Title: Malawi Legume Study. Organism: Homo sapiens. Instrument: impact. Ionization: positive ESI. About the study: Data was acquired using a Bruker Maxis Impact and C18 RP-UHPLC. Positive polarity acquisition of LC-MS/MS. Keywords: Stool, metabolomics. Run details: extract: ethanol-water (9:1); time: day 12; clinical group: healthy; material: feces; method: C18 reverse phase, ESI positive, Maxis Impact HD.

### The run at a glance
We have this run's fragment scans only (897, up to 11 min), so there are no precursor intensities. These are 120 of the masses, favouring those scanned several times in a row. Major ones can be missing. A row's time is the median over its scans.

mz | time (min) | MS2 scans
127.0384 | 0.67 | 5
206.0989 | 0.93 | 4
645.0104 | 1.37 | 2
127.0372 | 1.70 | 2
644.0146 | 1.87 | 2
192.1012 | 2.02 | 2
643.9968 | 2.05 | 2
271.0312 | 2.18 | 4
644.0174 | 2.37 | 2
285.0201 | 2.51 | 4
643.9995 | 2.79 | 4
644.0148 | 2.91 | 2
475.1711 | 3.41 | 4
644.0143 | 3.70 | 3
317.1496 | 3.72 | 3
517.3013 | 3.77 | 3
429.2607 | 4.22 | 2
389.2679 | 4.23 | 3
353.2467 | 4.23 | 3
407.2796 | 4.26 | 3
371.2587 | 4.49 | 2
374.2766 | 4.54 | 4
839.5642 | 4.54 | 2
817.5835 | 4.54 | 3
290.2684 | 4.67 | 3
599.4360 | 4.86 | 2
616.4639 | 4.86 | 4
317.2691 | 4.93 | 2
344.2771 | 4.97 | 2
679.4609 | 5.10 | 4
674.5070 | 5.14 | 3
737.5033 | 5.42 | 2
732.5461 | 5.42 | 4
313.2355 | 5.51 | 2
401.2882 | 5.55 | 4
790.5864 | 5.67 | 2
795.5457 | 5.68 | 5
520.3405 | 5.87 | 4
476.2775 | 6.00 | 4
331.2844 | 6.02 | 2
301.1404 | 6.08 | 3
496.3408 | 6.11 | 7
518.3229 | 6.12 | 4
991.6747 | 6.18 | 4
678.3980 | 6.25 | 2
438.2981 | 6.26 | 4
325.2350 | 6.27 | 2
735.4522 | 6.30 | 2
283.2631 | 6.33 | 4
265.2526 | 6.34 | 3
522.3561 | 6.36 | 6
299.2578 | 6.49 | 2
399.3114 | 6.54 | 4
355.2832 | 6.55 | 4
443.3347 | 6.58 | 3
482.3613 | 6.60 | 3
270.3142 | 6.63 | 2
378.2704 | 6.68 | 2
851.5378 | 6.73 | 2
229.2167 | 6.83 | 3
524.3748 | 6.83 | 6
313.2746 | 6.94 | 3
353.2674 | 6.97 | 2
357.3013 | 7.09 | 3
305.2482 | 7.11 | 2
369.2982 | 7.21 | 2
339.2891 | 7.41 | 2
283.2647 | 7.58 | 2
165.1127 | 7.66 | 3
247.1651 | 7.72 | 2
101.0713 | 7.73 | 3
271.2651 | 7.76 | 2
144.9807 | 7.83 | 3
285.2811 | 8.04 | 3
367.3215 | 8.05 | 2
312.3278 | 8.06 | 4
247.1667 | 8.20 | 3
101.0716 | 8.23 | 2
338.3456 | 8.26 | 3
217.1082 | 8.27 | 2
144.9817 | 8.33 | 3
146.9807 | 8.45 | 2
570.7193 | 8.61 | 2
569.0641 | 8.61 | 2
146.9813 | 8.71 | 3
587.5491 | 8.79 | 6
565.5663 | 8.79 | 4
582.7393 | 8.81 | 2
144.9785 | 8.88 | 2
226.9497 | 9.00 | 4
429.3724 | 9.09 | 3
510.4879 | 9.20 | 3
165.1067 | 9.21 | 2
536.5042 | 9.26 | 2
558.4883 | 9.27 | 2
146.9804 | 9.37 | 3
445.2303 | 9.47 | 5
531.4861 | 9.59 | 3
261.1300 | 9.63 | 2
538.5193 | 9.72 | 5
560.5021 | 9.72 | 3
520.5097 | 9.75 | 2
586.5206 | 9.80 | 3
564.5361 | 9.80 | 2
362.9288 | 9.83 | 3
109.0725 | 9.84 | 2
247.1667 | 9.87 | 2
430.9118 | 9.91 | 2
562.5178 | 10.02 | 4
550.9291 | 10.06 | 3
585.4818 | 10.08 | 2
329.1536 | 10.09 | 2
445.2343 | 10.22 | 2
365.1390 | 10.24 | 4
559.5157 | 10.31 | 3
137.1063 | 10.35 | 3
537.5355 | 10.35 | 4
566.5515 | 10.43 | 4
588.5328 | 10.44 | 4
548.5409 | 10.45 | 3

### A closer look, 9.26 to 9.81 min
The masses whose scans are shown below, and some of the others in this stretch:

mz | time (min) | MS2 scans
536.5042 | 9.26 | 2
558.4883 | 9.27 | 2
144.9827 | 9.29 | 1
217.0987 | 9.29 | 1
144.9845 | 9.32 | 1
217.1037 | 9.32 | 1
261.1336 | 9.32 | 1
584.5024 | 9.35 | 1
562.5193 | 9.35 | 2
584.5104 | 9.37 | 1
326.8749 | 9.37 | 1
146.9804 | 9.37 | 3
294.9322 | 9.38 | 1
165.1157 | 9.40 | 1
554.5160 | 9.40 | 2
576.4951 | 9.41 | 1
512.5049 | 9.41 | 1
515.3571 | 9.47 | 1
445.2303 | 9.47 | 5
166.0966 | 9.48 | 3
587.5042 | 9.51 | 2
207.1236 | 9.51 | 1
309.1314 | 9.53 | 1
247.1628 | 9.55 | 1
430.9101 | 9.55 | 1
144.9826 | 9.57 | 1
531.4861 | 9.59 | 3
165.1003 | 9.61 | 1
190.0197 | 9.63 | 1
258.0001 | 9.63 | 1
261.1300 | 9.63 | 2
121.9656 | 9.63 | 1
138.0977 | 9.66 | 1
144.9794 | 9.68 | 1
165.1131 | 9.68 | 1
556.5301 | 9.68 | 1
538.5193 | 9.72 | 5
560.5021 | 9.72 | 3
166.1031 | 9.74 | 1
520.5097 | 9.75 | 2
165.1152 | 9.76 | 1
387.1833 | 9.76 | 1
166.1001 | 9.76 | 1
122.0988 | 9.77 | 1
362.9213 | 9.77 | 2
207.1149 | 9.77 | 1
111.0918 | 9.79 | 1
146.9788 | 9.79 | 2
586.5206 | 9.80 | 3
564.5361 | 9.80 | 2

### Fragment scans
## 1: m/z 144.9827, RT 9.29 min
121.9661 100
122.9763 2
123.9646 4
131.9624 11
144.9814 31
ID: Likely inorganic or metal-containing ion.

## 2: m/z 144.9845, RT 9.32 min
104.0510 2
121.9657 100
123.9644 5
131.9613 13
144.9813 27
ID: Best ion formula, uncertain: C5H2N2NaS+. This scan alone may not settle the call. Some main peaks are unassigned, so the spectrum may be mixed.

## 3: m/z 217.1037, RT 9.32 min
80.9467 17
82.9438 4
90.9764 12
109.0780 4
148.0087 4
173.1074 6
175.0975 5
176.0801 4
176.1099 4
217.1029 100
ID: Likely inorganic or metal-containing ion. This scan alone may not settle the call.

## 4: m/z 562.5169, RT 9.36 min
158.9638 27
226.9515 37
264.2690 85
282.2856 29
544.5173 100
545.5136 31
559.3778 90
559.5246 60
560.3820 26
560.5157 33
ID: Best ion formula, uncertain: C36H68NO3+. This scan alone may not settle the call. Some main peaks are unassigned, so the spectrum may be mixed.

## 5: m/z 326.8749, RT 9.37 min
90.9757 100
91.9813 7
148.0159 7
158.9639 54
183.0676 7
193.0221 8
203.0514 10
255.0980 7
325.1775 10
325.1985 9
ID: Probably not a sample metabolite as such: salt cluster ion, C2H4O4Cl2F3Na3K+. This scan alone may not settle the call.

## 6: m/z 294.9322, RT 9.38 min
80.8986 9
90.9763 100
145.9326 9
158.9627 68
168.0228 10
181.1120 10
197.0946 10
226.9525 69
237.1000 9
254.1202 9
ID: Likely inorganic or metal-containing ion. This scan alone may not settle the call.

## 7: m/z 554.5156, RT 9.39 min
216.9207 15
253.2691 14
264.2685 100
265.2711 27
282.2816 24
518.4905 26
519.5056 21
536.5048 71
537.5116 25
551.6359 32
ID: Precursor loses H2O to 536.5048. Likely formula C34H67NO4 ([M+H]+, ion C34H68NO4+). This scan alone may not settle the call.

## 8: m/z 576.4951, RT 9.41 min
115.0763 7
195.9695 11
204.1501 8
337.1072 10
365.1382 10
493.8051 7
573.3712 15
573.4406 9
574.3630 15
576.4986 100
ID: Elutes with scan 7, and together they fit one molecule, C34H67NO4, as [M+H]+ there and [M+Na]+ here. That would make the ion C34H67NNaO4+.

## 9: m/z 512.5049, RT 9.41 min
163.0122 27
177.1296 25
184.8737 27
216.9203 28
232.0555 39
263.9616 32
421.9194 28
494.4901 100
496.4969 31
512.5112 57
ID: No confident formula. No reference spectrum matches.

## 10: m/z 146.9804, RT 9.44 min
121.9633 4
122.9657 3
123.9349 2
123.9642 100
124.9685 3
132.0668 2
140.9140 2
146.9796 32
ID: Likely inorganic or metal-containing ion.

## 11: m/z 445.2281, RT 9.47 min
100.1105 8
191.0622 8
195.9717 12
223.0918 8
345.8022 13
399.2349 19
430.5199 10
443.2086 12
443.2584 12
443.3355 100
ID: No confident formula. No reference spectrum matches.

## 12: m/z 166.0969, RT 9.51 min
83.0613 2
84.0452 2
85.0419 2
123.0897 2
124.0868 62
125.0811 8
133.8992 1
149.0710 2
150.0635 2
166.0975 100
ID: Precursor loses C2H2O to 124.0868. Likely formula C8H11N3O ([M+H]+, ion C8H12N3O+). This scan alone may not settle the call.
Candidates for C8H11N3O [M+H]+, with the chance of each: 7% N-(2,5-dimethylpyrimidin-4-yl)acetamide, CC(=O)Nc1nc(C)ncc1C (in silico); 3% CC(=O)Nc1cnc(C)nc1C (in silico); 3% CC(=O)Nc1nc(C)cnc1C (in silico); 87% none of these

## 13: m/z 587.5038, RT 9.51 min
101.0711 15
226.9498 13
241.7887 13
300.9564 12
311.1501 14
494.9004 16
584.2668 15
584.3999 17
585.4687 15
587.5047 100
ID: Best ion formula, uncertain: C36H68NaO4+. This scan alone may not settle the call.

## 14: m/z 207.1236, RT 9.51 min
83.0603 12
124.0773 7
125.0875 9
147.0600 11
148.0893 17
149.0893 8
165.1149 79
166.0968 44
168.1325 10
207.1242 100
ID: The ion is C10H15N4O+. This scan alone may not settle the call.

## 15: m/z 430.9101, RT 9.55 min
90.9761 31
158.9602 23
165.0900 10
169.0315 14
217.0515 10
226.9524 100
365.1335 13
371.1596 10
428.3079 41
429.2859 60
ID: Likely salt cluster ion. This scan alone may not settle the call.

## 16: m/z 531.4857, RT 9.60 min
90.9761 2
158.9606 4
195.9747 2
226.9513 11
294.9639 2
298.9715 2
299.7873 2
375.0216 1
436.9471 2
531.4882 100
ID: The ion is C32H64N2NaO2+. Another ion of the same compound would help confirm this.

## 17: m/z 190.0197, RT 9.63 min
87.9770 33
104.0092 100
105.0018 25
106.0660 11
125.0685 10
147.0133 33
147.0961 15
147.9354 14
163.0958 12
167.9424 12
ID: Precursor loses HNCO to 147.0133. No confident formula. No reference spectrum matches.

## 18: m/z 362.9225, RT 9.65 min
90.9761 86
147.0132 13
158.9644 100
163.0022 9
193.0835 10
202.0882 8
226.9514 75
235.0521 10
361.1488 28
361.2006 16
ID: Likely inorganic or metal-containing ion.

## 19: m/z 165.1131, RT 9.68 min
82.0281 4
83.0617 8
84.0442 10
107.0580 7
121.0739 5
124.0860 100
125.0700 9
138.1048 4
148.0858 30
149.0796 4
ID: Precursor loses NH3 to 148.0858. Best ion formula, uncertain: C8H13N4+. This scan alone may not settle the call.

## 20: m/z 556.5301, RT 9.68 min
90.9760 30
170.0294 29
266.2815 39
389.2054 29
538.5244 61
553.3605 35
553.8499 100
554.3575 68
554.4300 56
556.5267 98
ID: Best ion formula, uncertain: C34H70NO4+. Some main peaks are unassigned, so the spectrum may be mixed.

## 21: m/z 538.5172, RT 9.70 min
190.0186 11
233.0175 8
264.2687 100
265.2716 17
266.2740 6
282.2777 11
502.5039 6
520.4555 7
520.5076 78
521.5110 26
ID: Level 3: Cer 18:1;O2/16:0 | C34H67NO3 | [M+H]+. Double-bond positions are not determined.

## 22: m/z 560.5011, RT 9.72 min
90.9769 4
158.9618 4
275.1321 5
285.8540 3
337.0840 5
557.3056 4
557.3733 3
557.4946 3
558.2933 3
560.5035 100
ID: Elutes with scan 21, and the two masses fit one molecule, C34H67NO3, as [M+H]+ there and [M+Na]+ here. Going by this scan only: Best ion formula, uncertain: C36H66NO3+. This scan alone may not settle the call.

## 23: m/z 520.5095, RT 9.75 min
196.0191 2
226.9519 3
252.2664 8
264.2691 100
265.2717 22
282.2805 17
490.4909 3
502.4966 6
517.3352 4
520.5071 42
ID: Elutes with scan 21, and together they fit one molecule, C34H67NO3, as [M+H]+ there and [M+H-H2O]+ here. The ion is then C34H66NO2+.

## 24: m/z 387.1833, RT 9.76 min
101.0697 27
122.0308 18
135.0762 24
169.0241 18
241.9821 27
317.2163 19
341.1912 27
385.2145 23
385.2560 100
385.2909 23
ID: Small ions: 101.0697 C4H9N2O+. No confident formula. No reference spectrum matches.

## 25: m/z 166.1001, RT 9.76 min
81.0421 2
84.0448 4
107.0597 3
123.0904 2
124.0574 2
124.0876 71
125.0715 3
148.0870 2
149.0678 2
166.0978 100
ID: Likely formula C8H11N3O ([M+H]+, ion C8H12N3O+).
Candidates for C8H11N3O [M+H]+, with the chance of each: 8% CC(=O)Nc1ccc(C)c(N)n1 (in silico); 8% N-(2,4-diaminophenyl)acetamide, CC(=O)Nc1ccc(N)cc1N; 4% CC(=O)Nc1nc(N)ccc1C (in silico); 4% CC(=O)Nc1cc(C)cc(N)n1 (in silico); 76% none of these

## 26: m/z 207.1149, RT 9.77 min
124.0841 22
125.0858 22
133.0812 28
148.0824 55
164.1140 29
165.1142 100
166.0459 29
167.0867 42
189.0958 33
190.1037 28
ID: No confident formula. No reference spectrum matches.

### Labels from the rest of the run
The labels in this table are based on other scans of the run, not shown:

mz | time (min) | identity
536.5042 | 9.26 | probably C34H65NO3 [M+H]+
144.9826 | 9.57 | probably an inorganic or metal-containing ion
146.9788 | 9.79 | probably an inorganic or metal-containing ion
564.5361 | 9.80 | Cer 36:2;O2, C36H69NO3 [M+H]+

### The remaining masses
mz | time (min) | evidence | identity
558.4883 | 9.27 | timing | probably [M+Na]+ of the molecule that gives 536.5042 (C34H65NO3)
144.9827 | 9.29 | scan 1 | probably an inorganic or metal-containing ion
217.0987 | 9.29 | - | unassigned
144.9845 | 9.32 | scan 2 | tentatively C5H2N2NaS+ (the spectrum may be mixed)
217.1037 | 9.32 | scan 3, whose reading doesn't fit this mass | unassigned
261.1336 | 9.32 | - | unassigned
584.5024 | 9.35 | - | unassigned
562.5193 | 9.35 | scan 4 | tentatively C36H68NO3+ (the spectrum may be mixed)
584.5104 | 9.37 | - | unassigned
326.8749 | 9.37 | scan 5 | probably a salt cluster ion
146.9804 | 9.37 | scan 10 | probably an inorganic or metal-containing ion
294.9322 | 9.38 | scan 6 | probably an inorganic or metal-containing ion
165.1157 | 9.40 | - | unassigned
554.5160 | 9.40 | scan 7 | probably C34H67NO4 [M+H]+
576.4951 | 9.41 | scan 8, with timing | probably [M+Na]+ of the molecule that gives 554.5160 (C34H67NO4)
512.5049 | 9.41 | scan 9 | unassigned
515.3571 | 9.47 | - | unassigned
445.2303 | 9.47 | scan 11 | unassigned
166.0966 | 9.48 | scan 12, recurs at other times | probably C8H11N3O [M+H]+ (perhaps background, or a peak's tail)
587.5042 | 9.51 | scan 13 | tentatively C36H68NaO4+
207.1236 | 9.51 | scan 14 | probably C10H15N4O+
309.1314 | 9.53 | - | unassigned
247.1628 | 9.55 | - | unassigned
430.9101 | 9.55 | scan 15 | probably a salt cluster ion
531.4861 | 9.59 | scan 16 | probably C32H64N2NaO2+
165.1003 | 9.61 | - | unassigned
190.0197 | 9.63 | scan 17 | unassigned
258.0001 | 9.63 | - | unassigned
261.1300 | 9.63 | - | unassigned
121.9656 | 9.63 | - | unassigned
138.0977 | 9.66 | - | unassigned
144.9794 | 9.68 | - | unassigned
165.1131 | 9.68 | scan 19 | tentatively C8H13N4+
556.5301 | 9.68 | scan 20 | tentatively C34H70NO4+ (the spectrum may be mixed)
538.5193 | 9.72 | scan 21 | Cer 18:1;O2/16:0, C34H67NO3 [M+H]+
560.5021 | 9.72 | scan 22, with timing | tentatively C36H66NO3+, though it may just be [M+Na]+ of the molecule that gives 538.5193 (Cer 18:1;O2/16:0)
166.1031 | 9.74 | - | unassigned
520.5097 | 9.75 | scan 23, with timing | probably [M+H-H2O]+ of the molecule that gives 538.5193 (Cer 18:1;O2/16:0)
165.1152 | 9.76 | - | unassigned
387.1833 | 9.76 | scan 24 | unassigned
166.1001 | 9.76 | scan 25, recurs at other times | probably C8H11N3O [M+H]+ (perhaps background, or a peak's tail)
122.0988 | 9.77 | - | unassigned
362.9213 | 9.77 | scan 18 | probably an inorganic or metal-containing ion
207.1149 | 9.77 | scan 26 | unassigned
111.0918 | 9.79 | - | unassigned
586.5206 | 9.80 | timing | probably [M+Na]+ of the molecule that gives 564.5361 (Cer 36:2;O2)

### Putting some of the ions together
- At 9.26 min, 2 masses probably come from one molecule, C34H65NO3: 536.5042 [M+H]+ and 558.4883 [M+Na]+.
- At 9.40 min, 2 masses probably come from one molecule, C34H67NO4: 554.5160 [M+H]+ and 576.4951 [M+Na]+.
- At 9.72 min, 2 masses probably come from one molecule, Cer 18:1;O2/16:0 (C34H67NO3): 538.5193 [M+H]+ and 520.5097 [M+H-H2O]+.
- At 9.80 min, 2 masses probably come from one molecule, Cer 36:2;O2 (C36H69NO3): 564.5361 [M+H]+ and 586.5206 [M+Na]+.